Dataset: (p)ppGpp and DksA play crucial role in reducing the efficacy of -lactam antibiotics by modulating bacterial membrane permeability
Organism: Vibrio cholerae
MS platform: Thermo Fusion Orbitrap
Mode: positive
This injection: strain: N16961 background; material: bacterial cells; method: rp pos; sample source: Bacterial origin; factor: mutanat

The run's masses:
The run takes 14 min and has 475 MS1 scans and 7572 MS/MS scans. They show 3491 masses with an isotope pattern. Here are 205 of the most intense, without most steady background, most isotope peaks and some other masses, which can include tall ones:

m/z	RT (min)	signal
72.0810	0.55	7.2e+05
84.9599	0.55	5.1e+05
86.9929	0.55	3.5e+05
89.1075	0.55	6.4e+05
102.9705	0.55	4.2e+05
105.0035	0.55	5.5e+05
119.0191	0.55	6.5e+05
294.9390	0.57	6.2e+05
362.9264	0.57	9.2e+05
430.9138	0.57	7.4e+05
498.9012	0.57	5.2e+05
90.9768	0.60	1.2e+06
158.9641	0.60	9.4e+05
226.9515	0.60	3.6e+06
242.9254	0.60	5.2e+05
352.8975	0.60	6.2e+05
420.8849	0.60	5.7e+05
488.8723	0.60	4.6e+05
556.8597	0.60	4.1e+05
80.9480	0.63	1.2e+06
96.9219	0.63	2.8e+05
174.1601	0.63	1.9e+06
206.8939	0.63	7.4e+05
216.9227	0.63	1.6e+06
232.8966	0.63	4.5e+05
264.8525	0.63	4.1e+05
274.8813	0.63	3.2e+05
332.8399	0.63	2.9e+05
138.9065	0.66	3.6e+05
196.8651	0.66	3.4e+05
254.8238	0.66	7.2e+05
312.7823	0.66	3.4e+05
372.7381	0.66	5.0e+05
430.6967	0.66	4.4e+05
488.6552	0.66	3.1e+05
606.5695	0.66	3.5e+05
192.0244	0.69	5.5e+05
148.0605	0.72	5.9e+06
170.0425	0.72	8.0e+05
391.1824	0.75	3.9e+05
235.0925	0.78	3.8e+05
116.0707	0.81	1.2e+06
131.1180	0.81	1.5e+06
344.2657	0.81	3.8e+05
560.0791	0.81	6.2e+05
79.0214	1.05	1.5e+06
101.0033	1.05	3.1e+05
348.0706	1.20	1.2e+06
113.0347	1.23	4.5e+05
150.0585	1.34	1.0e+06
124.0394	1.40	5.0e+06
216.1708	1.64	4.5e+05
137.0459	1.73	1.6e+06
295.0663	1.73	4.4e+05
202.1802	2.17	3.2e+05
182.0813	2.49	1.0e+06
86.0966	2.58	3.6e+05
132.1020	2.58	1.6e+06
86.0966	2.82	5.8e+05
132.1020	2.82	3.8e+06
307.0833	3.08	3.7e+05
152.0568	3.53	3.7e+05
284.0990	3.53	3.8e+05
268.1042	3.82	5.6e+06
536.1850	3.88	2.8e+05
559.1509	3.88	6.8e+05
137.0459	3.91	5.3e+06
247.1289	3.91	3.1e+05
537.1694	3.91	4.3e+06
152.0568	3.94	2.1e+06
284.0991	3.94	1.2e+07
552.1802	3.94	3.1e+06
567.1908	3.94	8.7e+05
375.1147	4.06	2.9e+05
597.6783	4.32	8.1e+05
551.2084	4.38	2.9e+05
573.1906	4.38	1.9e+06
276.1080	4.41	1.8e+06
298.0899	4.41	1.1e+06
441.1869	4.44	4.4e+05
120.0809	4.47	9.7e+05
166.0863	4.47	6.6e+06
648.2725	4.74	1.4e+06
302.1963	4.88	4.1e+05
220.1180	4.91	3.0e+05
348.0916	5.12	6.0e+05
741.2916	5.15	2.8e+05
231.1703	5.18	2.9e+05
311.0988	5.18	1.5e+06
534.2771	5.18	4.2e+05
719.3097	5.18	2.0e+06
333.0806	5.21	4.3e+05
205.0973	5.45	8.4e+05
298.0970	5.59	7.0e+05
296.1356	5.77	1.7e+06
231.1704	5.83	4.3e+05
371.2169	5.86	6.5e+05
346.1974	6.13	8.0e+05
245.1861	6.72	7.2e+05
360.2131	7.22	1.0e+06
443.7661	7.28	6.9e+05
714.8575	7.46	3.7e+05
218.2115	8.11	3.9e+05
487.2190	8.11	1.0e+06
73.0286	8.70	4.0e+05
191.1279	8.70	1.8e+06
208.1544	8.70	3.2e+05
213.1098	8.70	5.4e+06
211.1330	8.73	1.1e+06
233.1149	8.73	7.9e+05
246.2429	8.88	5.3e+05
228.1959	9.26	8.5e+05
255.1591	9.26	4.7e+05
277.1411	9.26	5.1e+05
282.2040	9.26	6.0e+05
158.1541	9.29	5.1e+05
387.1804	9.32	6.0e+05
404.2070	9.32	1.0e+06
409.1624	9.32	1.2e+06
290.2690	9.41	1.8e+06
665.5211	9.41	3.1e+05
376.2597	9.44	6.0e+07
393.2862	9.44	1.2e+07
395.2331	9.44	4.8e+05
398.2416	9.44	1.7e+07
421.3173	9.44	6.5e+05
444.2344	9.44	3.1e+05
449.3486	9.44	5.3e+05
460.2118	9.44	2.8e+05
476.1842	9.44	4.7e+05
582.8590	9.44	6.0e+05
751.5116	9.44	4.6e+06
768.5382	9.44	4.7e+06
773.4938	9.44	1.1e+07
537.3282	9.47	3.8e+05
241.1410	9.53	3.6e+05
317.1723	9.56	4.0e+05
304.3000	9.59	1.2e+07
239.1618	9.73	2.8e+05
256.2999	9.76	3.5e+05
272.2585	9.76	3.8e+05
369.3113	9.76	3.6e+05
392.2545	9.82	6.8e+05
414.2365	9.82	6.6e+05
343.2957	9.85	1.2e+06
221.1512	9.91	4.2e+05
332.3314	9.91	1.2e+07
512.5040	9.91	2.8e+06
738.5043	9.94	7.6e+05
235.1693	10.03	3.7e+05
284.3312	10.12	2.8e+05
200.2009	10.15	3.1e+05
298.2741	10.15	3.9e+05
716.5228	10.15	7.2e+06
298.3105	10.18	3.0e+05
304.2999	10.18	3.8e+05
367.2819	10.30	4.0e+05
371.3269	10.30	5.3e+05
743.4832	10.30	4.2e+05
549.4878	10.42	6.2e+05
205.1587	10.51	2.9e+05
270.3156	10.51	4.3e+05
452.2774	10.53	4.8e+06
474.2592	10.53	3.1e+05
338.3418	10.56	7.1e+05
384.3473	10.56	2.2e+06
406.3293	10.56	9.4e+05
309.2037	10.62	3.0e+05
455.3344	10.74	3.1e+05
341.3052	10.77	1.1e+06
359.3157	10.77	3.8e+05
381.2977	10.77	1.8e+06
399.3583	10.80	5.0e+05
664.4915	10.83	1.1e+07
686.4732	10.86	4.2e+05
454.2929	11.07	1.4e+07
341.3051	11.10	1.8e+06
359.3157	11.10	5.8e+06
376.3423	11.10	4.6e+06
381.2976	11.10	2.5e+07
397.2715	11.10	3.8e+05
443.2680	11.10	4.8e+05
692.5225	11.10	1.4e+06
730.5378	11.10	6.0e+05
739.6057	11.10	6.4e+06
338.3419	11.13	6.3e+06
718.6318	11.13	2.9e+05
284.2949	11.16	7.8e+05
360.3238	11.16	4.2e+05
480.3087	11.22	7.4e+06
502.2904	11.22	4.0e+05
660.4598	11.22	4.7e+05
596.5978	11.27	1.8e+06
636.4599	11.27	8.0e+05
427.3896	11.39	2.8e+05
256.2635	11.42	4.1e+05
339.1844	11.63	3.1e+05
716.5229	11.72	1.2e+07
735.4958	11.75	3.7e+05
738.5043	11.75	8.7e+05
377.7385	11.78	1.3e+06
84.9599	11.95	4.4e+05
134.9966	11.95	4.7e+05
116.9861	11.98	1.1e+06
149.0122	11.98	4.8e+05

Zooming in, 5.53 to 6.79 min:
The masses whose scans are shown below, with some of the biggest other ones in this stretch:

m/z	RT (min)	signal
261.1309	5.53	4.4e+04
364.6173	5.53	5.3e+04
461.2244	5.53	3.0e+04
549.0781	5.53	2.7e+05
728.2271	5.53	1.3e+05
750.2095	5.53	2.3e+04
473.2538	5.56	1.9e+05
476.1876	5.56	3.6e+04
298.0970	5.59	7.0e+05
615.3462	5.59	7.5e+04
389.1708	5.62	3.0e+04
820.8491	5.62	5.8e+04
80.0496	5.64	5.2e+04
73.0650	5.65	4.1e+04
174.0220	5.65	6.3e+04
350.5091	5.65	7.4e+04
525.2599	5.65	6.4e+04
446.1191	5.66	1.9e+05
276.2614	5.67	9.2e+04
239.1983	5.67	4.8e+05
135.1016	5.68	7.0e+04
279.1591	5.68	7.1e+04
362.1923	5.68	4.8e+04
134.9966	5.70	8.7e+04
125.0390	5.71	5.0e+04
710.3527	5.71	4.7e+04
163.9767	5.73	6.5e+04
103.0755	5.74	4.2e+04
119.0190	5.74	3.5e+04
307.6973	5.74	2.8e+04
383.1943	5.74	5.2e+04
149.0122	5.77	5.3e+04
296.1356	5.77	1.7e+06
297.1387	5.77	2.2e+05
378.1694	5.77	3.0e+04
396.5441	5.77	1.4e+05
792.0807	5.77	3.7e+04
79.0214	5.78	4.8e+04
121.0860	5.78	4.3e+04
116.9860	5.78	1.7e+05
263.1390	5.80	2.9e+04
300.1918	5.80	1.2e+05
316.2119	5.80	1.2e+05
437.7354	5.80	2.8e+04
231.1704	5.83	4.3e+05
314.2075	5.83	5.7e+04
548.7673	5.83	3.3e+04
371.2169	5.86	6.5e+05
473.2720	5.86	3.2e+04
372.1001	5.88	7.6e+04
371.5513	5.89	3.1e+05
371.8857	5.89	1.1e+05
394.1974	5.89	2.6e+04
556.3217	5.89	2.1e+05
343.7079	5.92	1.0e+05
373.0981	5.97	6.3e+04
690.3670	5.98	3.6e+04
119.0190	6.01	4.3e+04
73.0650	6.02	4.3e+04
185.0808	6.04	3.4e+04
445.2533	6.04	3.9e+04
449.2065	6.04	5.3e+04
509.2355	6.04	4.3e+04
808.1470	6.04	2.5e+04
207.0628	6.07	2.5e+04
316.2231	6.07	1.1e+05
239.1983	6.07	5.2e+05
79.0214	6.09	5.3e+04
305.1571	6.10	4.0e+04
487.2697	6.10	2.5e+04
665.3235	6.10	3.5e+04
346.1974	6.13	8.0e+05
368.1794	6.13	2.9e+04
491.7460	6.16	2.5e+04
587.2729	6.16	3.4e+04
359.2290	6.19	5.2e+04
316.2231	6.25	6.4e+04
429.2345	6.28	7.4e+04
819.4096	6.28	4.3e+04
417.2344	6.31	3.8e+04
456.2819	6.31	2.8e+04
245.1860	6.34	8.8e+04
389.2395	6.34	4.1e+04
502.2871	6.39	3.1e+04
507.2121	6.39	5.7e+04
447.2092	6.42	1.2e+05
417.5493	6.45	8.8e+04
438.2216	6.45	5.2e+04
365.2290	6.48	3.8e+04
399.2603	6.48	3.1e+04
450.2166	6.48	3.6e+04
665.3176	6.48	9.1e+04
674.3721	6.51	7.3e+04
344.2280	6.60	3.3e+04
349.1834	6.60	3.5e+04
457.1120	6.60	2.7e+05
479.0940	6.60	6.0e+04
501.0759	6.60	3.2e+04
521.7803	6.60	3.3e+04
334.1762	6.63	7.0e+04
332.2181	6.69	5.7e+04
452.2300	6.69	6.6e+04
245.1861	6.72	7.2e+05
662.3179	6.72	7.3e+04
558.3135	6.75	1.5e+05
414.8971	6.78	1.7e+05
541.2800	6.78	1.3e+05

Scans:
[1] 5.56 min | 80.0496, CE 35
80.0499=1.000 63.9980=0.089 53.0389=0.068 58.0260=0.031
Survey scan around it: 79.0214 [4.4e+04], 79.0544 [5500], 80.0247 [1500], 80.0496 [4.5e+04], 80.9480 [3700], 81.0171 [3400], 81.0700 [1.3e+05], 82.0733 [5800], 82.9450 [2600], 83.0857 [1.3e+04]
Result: Best ion formula, uncertain: C5H6N+.

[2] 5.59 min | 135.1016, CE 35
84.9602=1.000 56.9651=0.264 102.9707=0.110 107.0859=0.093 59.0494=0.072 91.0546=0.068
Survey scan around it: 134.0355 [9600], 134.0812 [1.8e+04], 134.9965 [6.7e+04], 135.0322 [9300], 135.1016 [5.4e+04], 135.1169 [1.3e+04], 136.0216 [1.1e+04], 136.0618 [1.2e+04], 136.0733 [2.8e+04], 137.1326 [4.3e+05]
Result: Best ion formula, uncertain: C6H15O3+. Some main peaks are unassigned, so the spectrum may be mixed. The spectrum may be mixed.

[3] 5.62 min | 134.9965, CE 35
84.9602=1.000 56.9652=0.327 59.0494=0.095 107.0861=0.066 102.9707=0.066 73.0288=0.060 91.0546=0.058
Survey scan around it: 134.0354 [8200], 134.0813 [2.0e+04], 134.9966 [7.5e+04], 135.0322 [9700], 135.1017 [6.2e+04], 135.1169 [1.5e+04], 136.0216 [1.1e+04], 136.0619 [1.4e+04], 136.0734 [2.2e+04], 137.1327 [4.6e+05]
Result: Likely calcium adduct ion: CaC2H7O4+. The spectrum may be mixed.

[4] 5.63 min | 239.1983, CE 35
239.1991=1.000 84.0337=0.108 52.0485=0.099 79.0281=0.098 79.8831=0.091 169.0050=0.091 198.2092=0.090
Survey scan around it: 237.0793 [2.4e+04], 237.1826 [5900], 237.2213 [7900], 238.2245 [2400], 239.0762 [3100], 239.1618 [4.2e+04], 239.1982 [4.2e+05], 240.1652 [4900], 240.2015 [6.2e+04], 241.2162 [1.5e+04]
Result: Best ion formula, uncertain: C13H28NaO2+. Another ion of the same compound would help confirm this.

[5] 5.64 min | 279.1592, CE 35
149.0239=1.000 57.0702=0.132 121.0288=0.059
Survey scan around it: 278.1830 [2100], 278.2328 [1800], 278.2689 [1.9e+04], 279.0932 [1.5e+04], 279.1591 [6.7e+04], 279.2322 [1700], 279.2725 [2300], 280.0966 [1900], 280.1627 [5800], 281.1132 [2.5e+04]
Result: Likely Dibutyl phthalate, CCCCOC(=O)c1ccccc1C(=O)OCCCC or a close isomer (C16H22O4, [M+H]+).
Assigned peaks:
57.0702 C4H9+
121.0288 C7H5O2+
149.0239 C8H5O3+

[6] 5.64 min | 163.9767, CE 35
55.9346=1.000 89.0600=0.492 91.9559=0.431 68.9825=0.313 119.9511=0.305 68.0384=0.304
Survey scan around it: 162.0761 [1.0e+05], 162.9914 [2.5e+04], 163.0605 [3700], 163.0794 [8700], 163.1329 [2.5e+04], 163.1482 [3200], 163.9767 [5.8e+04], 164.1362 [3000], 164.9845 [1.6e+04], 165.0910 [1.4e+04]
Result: Reads as inorganic or metal-containing ion.

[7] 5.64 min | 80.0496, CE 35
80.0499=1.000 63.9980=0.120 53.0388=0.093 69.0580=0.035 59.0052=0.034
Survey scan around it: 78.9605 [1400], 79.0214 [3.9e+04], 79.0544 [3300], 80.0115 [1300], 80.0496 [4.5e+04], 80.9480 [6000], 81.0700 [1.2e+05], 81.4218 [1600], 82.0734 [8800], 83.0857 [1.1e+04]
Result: Best ion formula, uncertain: C5H6N+.

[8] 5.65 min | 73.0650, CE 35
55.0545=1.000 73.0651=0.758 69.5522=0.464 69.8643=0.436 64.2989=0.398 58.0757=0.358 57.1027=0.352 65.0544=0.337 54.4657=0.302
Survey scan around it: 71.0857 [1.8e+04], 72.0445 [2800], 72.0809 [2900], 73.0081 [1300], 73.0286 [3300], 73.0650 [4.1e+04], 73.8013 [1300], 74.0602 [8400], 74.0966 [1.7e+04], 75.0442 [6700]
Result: The ion is C4H9O+. Some main peaks are unassigned, so the spectrum may be mixed.

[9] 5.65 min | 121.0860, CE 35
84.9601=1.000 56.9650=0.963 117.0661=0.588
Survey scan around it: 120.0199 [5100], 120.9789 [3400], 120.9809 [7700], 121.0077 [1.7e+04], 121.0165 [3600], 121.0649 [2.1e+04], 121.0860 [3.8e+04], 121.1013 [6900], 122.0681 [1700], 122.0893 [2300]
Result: Best ion formula, uncertain: C5H13O3+. Some main peaks are unassigned, so the spectrum may be mixed. The spectrum may be mixed.

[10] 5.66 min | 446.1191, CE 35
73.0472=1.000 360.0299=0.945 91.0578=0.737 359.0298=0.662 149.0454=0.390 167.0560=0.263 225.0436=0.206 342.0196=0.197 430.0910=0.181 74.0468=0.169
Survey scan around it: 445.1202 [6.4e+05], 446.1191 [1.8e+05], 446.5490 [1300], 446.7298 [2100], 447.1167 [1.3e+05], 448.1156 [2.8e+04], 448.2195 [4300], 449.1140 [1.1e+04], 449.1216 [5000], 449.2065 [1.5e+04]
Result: Reads as siloxane background ion.

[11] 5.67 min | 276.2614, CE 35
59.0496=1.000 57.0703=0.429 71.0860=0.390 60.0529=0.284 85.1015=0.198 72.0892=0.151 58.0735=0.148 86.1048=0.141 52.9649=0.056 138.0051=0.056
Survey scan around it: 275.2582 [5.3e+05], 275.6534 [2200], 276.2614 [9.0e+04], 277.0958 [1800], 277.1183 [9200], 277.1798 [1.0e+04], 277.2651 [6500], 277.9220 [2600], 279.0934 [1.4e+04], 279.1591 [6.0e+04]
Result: Ion C16H35O3+, likely [M+H]+ of C16H34O3; structure open. What was isolated is the M+1 isotope of that ion.

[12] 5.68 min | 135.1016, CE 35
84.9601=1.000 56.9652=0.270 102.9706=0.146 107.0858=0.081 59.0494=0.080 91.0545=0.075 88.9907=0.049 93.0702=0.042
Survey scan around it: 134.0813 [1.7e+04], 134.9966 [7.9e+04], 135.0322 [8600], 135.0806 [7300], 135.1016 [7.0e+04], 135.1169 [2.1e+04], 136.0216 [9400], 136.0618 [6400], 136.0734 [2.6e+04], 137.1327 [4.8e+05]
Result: Best ion formula, uncertain: C6H15O3+. Some main peaks are unassigned, so the spectrum may be mixed. The spectrum may be mixed.

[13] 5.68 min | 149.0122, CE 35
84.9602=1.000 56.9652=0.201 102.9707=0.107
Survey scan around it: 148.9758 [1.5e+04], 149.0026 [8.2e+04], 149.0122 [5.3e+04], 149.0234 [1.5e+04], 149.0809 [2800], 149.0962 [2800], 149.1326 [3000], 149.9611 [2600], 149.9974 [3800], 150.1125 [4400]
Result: Likely calcium adduct ion: CaC3H9O4+. The spectrum may be mixed.

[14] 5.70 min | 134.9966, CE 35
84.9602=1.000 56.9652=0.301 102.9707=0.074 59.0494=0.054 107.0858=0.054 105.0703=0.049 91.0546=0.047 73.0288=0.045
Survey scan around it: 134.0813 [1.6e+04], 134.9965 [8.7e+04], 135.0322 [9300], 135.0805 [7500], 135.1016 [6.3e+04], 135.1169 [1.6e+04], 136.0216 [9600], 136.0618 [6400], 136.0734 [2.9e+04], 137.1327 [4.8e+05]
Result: Reads as inorganic or metal-containing ion. The spectrum may be mixed.

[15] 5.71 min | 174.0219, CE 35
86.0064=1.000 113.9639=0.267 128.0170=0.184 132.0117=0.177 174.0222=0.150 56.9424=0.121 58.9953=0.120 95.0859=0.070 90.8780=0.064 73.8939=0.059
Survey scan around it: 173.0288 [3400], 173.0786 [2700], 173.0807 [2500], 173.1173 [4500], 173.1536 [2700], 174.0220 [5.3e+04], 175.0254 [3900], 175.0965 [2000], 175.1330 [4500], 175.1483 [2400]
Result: Ion C6H8NO3S+, likely [M+H]+ of C6H7NO3S; structure open.
Assigned peaks:
58.9953 C2H3S+
86.0064 C3H4NS+
128.0170 C5H6NOS+
132.0117 C4H6NO2S+
174.0222 C6H8NO3S+ (precursor)
Structure candidates for C6H7NO3S [M+H]+, most likely first:
CC(=O)C1=NC(C(=O)O)CS1 (in silico) 16%
7-oxo-4-thia-1-azabicyclo[3.2.0]heptane-2-carboxylic acid, O=C(O)C1CSC2CC(=O)N21 10%
7-oxo-3-thia-1-azabicyclo[3.2.0]heptane-2-carboxylic acid, O=C(O)C1SCC2CC(=O)N21 4%
not listed 70%

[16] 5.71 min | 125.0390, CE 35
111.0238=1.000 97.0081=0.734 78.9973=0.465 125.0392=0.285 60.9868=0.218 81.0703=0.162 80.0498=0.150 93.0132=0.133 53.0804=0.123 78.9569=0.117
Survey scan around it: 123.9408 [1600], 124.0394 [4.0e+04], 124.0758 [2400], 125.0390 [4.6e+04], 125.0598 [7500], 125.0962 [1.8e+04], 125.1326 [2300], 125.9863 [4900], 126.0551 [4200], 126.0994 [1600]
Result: Likely aluminium adduct ion: AlC2H10O4+.

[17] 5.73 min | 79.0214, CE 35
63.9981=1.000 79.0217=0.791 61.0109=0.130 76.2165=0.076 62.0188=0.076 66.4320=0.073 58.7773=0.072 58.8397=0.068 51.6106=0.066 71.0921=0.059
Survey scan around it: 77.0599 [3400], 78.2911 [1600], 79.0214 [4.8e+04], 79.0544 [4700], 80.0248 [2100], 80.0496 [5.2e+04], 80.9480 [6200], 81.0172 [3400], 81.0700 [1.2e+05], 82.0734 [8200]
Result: Best structure, with high confidence: Dimethyl sulfoxide, C[S+](C)[O-] (C2H6OS, [M+H]+).
Assigned peaks:
61.0109 C2H5S+
79.0217 C2H7OS+ (precursor)
Structure candidates for C2H6OS [M+H]+, most likely first:
Dimethyl sulfoxide, C[S+](C)[O-] 90%
not listed 10%

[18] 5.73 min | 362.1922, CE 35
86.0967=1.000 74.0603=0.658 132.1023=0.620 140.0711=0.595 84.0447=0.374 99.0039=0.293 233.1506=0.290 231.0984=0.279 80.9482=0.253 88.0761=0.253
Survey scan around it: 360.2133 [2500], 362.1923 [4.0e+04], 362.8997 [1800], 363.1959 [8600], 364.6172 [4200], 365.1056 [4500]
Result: Best ion formula, uncertain: C15H28N3O7+.
Assigned peaks:
74.0603 C3H8NO+
84.0447 C4H6NO+
86.0967 C5H12N+
88.0761 C4H10NO+
132.1023 C6H14NO2+
140.0711 C7H10NO2+
231.0984 C9H15N2O5+
233.1506 C10H21N2O4+
Structure candidates for C15H27N3O7 [M+H]+, most likely first:
Leu-Thr-Glu, CC(C)CC(N)C(=O)NC(C(=O)NC(CCC(=O)O)C(=O)O)C(C)O 6%
CC(C)CC(NC(=O)C(NC(=O)CCC(N)C(=O)O)C(C)O)C(=O)O (in silico) 4%
Glu-Thr-Ile, CCC(C)C(NC(=O)C(NC(=O)C(N)CCC(=O)O)C(C)O)C(=O)O 4%
Thr-Glu-Leu, CC(C)CC(NC(=O)C(CCC(=O)O)NC(=O)C(N)C(C)O)C(=O)O 4%
Glu-Thr-Leu, CC(C)CC(NC(=O)C(NC(=O)C(N)CCC(=O)O)C(C)O)C(=O)O 4%
not listed 78%

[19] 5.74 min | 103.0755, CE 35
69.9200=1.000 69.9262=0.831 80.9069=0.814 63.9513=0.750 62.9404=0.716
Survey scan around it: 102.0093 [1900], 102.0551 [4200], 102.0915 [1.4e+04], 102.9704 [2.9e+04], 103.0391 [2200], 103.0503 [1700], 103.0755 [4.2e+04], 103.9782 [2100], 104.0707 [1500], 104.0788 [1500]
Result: Ion C5H11O2+, likely [M+H]+ of C5H10O2; structure open. Some main peaks are unassigned, so the spectrum may be mixed.

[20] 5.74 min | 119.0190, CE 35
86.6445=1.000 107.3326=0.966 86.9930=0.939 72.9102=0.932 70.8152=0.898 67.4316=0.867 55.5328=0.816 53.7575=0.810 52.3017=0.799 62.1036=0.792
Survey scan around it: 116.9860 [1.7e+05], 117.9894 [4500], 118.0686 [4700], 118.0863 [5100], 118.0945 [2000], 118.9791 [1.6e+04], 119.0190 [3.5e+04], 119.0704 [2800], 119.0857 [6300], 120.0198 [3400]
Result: Likely magnesium adduct ion: MgC2H7O4+. A better scan would help confirm this.

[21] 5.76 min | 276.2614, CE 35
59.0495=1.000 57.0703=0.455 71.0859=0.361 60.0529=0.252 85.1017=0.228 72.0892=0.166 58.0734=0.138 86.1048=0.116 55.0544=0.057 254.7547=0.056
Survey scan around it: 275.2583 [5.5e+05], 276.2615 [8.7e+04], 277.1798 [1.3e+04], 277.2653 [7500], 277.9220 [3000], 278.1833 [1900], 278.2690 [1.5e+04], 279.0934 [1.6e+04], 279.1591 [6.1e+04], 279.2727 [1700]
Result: Ion C16H35O3+, likely [M+H]+ of C16H34O3; structure open. What was isolated is the M+1 isotope of that ion.

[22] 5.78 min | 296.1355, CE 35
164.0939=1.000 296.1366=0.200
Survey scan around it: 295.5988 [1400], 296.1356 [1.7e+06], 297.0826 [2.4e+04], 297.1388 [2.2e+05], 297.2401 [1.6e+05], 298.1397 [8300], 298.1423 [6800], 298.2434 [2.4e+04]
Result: Best ion formula, uncertain: C12H18N5O4+. A better scan would help confirm this.
Assigned peaks:
164.0939 C7H10N5+
296.1366 C12H18N5O4+ (precursor)
Structure candidates for C12H17N5O4 [M+H]+, most likely first:
N6,N6-Dimethyladenosine, CN(C)c1ncnc2c1ncn2C1OC(CO)C(O)C1O 33%
n6-ethyladenosine, CCNc1ncnc2c1ncn2C1OC(CO)C(O)C1O 5%
CNc1nc(C)nc2c1ncn2C1OC(CO)C(O)C1O 3%
not listed 59%

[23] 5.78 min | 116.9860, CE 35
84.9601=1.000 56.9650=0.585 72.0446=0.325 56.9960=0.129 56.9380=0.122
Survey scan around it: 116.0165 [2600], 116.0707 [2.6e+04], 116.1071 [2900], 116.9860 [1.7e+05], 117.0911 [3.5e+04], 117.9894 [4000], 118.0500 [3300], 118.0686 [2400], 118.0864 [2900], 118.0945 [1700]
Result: Reads as inorganic or metal-containing ion.

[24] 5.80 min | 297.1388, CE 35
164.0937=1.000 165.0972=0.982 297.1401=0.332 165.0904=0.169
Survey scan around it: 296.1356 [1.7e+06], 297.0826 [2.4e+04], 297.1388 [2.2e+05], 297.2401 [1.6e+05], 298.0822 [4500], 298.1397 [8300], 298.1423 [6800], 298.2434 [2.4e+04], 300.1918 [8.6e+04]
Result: Ion C12H18N5O4+, likely [M+H]+ of C12H17N5O4; structure open. What was isolated is the M+1 isotope of that ion.

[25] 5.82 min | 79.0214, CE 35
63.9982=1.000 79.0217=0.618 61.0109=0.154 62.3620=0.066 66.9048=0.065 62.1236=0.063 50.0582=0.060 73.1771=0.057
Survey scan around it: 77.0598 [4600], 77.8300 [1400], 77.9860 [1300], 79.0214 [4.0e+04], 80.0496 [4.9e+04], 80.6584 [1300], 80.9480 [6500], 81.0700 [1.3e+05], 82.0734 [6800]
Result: Dimethyl sulfoxide, C[S+](C)[O-] or a close isomer (C2H6OS, [M+H]+).
Assigned peaks:
61.0109 C2H5S+
79.0217 C2H7OS+ (precursor)
Structure candidates for C2H6OS [M+H]+, most likely first:
Dimethyl sulfoxide, C[S+](C)[O-] 48%
2-Mercaptoethanol, OCCS 13%
not listed 39%

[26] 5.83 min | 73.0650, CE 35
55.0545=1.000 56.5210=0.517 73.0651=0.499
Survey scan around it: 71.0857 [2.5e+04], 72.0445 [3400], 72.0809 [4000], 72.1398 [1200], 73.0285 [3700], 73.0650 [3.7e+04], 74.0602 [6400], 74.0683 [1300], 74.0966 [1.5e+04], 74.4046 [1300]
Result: The ion is C4H9O+. A better scan would help confirm this.
Assigned peaks:
55.0545 C4H7+
73.0651 C4H9O+ (precursor)
Structure candidates for C4H8O [M+H]+, most likely first:
2-methylpropanal, CC(C)C=O 13%
Butanone, CCC(C)=O 7%
Butanal, CCCC=O 3%
not listed 77%

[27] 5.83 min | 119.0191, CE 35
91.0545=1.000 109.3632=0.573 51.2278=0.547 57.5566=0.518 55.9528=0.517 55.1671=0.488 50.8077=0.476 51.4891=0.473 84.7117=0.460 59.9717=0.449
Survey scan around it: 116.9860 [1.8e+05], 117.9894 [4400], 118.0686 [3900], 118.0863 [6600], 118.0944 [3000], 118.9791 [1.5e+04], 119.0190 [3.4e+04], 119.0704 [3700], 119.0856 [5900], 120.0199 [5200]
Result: Likely magnesium adduct ion: MgC2H7O4+. A better scan would help confirm this.

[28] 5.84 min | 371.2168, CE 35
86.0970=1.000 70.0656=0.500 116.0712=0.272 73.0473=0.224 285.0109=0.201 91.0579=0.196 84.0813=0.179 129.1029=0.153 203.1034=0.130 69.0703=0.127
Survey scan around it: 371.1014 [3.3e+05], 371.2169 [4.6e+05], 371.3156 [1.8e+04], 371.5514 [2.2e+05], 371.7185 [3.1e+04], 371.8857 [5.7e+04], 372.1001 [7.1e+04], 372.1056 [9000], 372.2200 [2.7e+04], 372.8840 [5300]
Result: Reads as multiply charged ion. Another ion of the same compound would help confirm this. The spectrum may be mixed.

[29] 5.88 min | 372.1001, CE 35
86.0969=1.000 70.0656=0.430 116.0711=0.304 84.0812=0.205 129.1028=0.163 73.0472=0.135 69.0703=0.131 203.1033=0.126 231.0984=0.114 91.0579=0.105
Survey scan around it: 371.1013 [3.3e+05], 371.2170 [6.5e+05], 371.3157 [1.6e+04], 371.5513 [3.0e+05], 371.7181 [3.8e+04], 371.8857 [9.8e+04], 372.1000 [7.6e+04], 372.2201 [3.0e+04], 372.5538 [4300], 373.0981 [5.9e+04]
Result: By mass alone: 129.1028 C6H13N2O+, 116.0711 C5H10NO2+, 86.0969 C5H12N+, 84.0812 C5H10N+, 70.0656 C4H8N+, 69.0703 C5H9+. Possible markers: 86.0969 (leucine or isoleucine immonium), 84.0812 (lysine or pipecolate immonium), 70.0656 (proline immonium). The spectrum may be mixed.

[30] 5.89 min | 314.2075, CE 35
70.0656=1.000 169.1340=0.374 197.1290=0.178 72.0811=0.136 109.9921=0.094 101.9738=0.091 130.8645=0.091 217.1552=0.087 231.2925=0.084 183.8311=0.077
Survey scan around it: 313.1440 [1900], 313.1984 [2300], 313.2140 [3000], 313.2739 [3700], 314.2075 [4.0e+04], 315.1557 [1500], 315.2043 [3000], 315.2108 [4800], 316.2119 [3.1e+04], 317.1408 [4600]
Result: Likely Pro-Val-Val, CC(C)C(NC(=O)C(NC(=O)C1CCCN1)C(C)C)C(=O)O or a close isomer (C15H27N3O4, [M+H]+).
Assigned peaks:
70.0656 C4H8N+
72.0811 C4H10N+
169.1340 C9H17N2O+
197.1290 C10H17N2O2+
217.1552 C10H21N2O3+

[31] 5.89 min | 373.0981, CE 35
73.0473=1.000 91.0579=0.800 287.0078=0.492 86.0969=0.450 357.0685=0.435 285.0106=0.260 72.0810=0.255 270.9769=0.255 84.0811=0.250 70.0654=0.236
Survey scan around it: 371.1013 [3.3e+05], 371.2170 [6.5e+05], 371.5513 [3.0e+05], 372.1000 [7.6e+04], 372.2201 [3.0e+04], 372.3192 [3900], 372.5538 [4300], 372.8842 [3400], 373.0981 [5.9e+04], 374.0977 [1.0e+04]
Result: Reads as siloxane background ion. A better scan would help confirm this.

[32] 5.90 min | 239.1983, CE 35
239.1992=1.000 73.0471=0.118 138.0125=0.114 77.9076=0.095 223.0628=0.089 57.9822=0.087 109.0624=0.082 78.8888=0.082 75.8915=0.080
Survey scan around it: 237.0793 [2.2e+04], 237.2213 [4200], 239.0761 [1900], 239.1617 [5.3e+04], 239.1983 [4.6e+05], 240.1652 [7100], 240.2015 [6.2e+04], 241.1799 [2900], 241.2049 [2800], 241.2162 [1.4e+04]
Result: Reads as siloxane background ion. A better scan would help confirm this.

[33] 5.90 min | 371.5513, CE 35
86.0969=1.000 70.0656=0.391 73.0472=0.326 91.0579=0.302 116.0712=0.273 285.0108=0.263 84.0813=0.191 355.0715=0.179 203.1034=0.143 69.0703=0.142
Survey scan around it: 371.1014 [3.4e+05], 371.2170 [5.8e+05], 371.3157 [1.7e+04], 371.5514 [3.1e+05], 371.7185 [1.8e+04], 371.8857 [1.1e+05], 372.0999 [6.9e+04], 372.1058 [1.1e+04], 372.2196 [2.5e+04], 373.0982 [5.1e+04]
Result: Reads as siloxane background ion. The spectrum may be mixed.

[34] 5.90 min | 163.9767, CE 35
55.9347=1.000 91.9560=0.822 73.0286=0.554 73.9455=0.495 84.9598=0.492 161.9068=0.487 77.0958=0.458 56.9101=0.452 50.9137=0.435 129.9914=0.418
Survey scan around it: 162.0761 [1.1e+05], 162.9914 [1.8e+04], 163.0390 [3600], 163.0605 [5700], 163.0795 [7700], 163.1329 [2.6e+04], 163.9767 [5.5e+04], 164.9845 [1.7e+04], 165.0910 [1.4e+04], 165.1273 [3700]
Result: Reads as inorganic or metal-containing ion.

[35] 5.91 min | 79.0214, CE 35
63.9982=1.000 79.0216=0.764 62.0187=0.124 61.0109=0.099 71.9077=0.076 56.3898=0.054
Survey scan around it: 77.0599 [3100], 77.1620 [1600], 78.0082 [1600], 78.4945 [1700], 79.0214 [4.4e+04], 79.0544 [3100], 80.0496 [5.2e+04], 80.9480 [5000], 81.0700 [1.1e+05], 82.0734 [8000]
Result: Best structure, with high confidence: Dimethyl sulfoxide, C[S+](C)[O-] (C2H6OS, [M+H]+).
Assigned peaks:
61.0109 C2H5S+
79.0216 C2H7OS+ (precursor)
Structure candidates for C2H6OS [M+H]+, most likely first:
Dimethyl sulfoxide, C[S+](C)[O-] 90%
not listed 10%

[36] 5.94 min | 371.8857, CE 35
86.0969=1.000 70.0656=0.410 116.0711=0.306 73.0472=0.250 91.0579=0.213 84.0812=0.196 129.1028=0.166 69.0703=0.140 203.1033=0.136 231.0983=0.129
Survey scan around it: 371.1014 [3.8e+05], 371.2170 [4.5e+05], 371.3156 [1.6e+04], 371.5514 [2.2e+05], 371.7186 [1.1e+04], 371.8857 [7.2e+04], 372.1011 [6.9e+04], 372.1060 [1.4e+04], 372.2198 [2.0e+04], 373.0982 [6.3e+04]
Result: By mass alone: 129.1028 C6H13N2O+, 116.0711 C5H10NO2+, 86.0969 C5H12N+, 84.0812 C5H10N+, 70.0656 C4H8N+, 69.0703 C5H9+. Possible markers: 86.0969 (leucine or isoleucine immonium), 84.0812 (lysine or pipecolate immonium), 70.0656 (proline immonium). The spectrum may be mixed.

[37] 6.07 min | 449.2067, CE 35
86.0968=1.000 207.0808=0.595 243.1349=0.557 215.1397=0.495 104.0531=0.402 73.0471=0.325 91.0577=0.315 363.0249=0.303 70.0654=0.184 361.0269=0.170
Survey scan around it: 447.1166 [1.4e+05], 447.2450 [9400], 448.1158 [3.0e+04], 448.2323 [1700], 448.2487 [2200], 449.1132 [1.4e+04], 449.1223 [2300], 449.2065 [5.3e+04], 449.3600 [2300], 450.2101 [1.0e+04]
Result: Ion C18H33N4O7S+, likely [M+H]+ of C18H32N4O7S; structure open. Class: Polypeptides.
Assigned peaks:
70.0654 C4H8N+
86.0968 C5H12N+
91.0577 C4H11S+
104.0531 C4H10NS+
215.1397 C10H19N2O3+
243.1349 C11H19N2O4+

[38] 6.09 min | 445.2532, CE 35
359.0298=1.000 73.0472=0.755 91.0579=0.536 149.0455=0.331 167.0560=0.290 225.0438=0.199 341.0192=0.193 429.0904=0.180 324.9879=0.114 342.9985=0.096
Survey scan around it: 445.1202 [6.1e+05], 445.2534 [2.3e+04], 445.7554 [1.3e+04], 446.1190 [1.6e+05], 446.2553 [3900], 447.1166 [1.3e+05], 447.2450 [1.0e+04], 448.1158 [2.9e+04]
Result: Reads as siloxane background ion. The spectrum may be mixed.

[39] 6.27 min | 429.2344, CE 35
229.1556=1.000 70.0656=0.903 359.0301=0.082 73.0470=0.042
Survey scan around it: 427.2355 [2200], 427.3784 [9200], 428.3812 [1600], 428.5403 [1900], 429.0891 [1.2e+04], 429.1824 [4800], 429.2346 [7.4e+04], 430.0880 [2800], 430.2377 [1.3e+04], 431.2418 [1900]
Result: Ion C19H33N4O7+, likely [M+H]+ of C19H32N4O7; structure open.
Assigned peaks:
70.0656 C4H8N+
229.1556 C11H21N2O3+

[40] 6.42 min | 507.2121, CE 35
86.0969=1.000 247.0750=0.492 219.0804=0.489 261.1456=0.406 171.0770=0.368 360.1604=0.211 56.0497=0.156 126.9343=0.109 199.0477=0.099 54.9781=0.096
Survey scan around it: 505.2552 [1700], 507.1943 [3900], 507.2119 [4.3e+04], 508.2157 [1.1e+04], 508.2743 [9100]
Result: Ion C20H35N4O9S+, likely [M+H]+ of C20H34N4O9S; structure open. Class: Polypeptides.
Assigned peaks:
56.0497 C3H6N+
86.0969 C5H12N+
171.0770 C7H11N2O3+
199.0477 C6H7N4O4+
219.0804 C8H15N2O3S+
261.1456 C11H21N2O5+
360.1604 C15H26N3O5S+
Structure candidates for C20H34N4O9S [M+H]+, most likely first:
CSCCC(NC(=O)C(N)CC(=O)O)C(=O)NC(CC(C)C)C(=O)NC(CCC(=O)O)C(=O)O (in silico) 7%
CCC(C)C(NC(=O)C(CCSC)NC(=O)C(N)CC(=O)O)C(=O)NC(CCC(=O)O)C(=O)O (in silico) 3%
not listed 90%

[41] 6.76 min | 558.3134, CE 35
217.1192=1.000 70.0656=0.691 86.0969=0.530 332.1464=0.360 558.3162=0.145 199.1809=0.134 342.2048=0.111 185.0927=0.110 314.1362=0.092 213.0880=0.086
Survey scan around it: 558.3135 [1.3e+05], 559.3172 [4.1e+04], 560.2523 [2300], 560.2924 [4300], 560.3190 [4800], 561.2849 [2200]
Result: Ion C25H44N5O9+, likely [M+H]+ of C25H43N5O9; structure open. Class: Polypeptides.
Assigned peaks:
70.0656 C4H8N+
86.0969 C5H12N+
185.0927 C8H13N2O3+
199.1809 C11H23N2O+
213.0880 C9H13N2O4+
217.1192 C9H17N2O4+
314.1362 C13H20N3O6+
332.1464 C13H22N3O7+
342.2048 C16H28N3O5+
558.3162 C25H44N5O9+ (precursor)

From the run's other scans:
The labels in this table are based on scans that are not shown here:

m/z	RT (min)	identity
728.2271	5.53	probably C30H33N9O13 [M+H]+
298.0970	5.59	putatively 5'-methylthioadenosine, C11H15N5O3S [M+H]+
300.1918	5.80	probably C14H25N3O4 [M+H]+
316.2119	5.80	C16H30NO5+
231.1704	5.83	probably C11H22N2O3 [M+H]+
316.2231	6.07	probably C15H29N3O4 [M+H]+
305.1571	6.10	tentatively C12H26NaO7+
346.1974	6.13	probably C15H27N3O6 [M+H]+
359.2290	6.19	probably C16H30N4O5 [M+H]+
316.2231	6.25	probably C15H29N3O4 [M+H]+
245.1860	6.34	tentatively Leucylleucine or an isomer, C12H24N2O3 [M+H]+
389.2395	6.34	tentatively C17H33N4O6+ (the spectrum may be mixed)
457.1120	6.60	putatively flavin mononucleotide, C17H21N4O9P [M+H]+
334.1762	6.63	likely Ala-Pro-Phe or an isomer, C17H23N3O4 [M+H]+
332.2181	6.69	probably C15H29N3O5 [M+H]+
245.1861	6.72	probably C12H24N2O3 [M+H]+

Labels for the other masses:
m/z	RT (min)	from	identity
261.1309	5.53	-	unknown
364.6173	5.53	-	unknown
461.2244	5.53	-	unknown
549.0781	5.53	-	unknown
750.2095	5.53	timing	probably [M+Na]+ of the molecule that gives 728.2271 (C30H33N9O13)
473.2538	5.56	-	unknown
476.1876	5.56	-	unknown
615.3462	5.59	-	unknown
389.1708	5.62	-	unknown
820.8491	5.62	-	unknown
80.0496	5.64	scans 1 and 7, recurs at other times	tentatively C5H6N+ (perhaps background, or a peak's tail)
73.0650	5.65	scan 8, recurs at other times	probably C4H9O+ (the spectrum may be mixed) (perhaps background, or a peak's tail)
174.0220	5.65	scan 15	probably C6H7NO3S [M+H]+
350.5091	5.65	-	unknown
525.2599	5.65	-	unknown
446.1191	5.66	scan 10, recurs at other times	probably a siloxane background ion (perhaps background, or a peak's tail)
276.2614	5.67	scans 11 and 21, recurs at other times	perhaps an isotope peak of C16H35O3+ (perhaps background, or a peak's tail)
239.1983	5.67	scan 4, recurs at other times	tentatively C13H28NaO2+ (perhaps background, or a peak's tail)
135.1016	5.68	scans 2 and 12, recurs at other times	tentatively C6H15O3+ (the spectrum may be mixed) (perhaps background, or a peak's tail)
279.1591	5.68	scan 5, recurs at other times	likely Dibutyl phthalate or an isomer, C16H22O4 [M+H]+, usually a lab contaminant (perhaps background, or a peak's tail)
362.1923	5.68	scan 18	tentatively C15H28N3O7+
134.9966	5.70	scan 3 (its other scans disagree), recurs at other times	probably a calcium adduct ion (perhaps background, or a peak's tail)
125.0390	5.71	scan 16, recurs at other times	probably an aluminium adduct ion (perhaps background, or a peak's tail)
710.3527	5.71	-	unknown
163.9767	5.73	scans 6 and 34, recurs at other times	probably an inorganic or metal-containing ion (perhaps background, or a peak's tail)
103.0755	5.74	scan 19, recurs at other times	probably C5H10O2 [M+H]+ (the spectrum may be mixed) (perhaps background, or a peak's tail)
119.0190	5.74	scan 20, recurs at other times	probably a magnesium adduct ion (perhaps background, or a peak's tail)
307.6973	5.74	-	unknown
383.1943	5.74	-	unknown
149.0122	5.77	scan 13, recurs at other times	probably a calcium adduct ion (perhaps background, or a peak's tail)
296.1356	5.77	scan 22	tentatively C12H18N5O4+
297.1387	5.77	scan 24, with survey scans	probably an isotope peak of 296.1356
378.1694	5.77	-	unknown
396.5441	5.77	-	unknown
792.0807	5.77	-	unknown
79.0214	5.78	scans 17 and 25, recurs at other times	Dimethyl sulfoxide, C2H6OS [M+H]+, usually a lab contaminant (perhaps background, or a peak's tail)
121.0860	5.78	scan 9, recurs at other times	tentatively C5H13O3+ (the spectrum may be mixed) (perhaps background, or a peak's tail)
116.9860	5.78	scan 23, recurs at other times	probably an inorganic or metal-containing ion (perhaps background, or a peak's tail)
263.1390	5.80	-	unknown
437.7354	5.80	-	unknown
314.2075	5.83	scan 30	likely Pro-Val-Val or an isomer, C15H27N3O4 [M+H]+
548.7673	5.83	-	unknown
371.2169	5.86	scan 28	probably a multiply charged ion
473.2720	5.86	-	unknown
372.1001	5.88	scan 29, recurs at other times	unknown (perhaps background, or a peak's tail)
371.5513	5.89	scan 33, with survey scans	probably an isotope peak of 371.2169
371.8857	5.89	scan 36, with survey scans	probably an isotope peak of 371.2169
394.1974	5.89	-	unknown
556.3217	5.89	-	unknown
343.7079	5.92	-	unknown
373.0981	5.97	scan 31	probably a siloxane background ion
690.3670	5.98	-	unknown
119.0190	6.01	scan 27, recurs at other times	probably a magnesium adduct ion (perhaps background, or a peak's tail)
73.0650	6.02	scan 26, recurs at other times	probably C4H9O+ (perhaps background, or a peak's tail)
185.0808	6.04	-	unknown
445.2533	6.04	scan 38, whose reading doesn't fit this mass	unknown
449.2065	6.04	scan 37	probably C18H32N4O7S [M+H]+
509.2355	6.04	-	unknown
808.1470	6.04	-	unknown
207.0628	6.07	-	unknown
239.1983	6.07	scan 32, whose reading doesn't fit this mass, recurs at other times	unknown (perhaps background, or a peak's tail)
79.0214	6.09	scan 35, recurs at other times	Dimethyl sulfoxide, C2H6OS [M+H]+, usually a lab contaminant (perhaps background, or a peak's tail)
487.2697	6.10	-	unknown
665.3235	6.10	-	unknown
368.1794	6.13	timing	probably [M+Na]+ of the molecule that gives 346.1974 (C15H27N3O6)
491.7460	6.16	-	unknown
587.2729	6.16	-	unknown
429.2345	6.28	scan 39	probably C19H32N4O7 [M+H]+
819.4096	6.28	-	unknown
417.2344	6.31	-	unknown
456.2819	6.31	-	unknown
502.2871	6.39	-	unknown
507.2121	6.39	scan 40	probably C20H34N4O9S [M+H]+
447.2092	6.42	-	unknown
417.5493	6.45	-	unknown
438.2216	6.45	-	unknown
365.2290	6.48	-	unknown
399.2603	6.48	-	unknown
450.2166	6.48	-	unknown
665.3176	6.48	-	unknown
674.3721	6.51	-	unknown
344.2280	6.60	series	probably an ethoxylated polymer, one of a series 44.026 Da apart in neutral mass
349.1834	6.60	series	probably an ethoxylated polymer, one of a series 44.026 Da apart in neutral mass
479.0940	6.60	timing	probably [M+Na]+ of the molecule that gives 457.1120 (putatively flavin mononucleotide)
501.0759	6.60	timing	probably [M+2Na-H]+ of the molecule that gives 457.1120 (putatively flavin mononucleotide)
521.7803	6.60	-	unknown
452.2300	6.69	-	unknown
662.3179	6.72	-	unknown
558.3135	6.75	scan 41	probably C25H43N5O9 [M+H]+
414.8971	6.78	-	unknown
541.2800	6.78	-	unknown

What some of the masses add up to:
- At 5.53 min, 2 masses probably come from one molecule, C30H33N9O13: 728.2271 [M+H]+ and 750.2095 [M+Na]+.
- At 6.13 min, 2 masses probably come from one molecule, C15H27N3O6: 346.1974 [M+H]+ and 368.1794 [M+Na]+.
- At 6.60 min, 3 masses probably come from one molecule, putatively flavin mononucleotide (C17H21N4O9P): 457.1120 [M+H]+, 479.0940 [M+Na]+ and 501.0759 [M+2Na-H]+.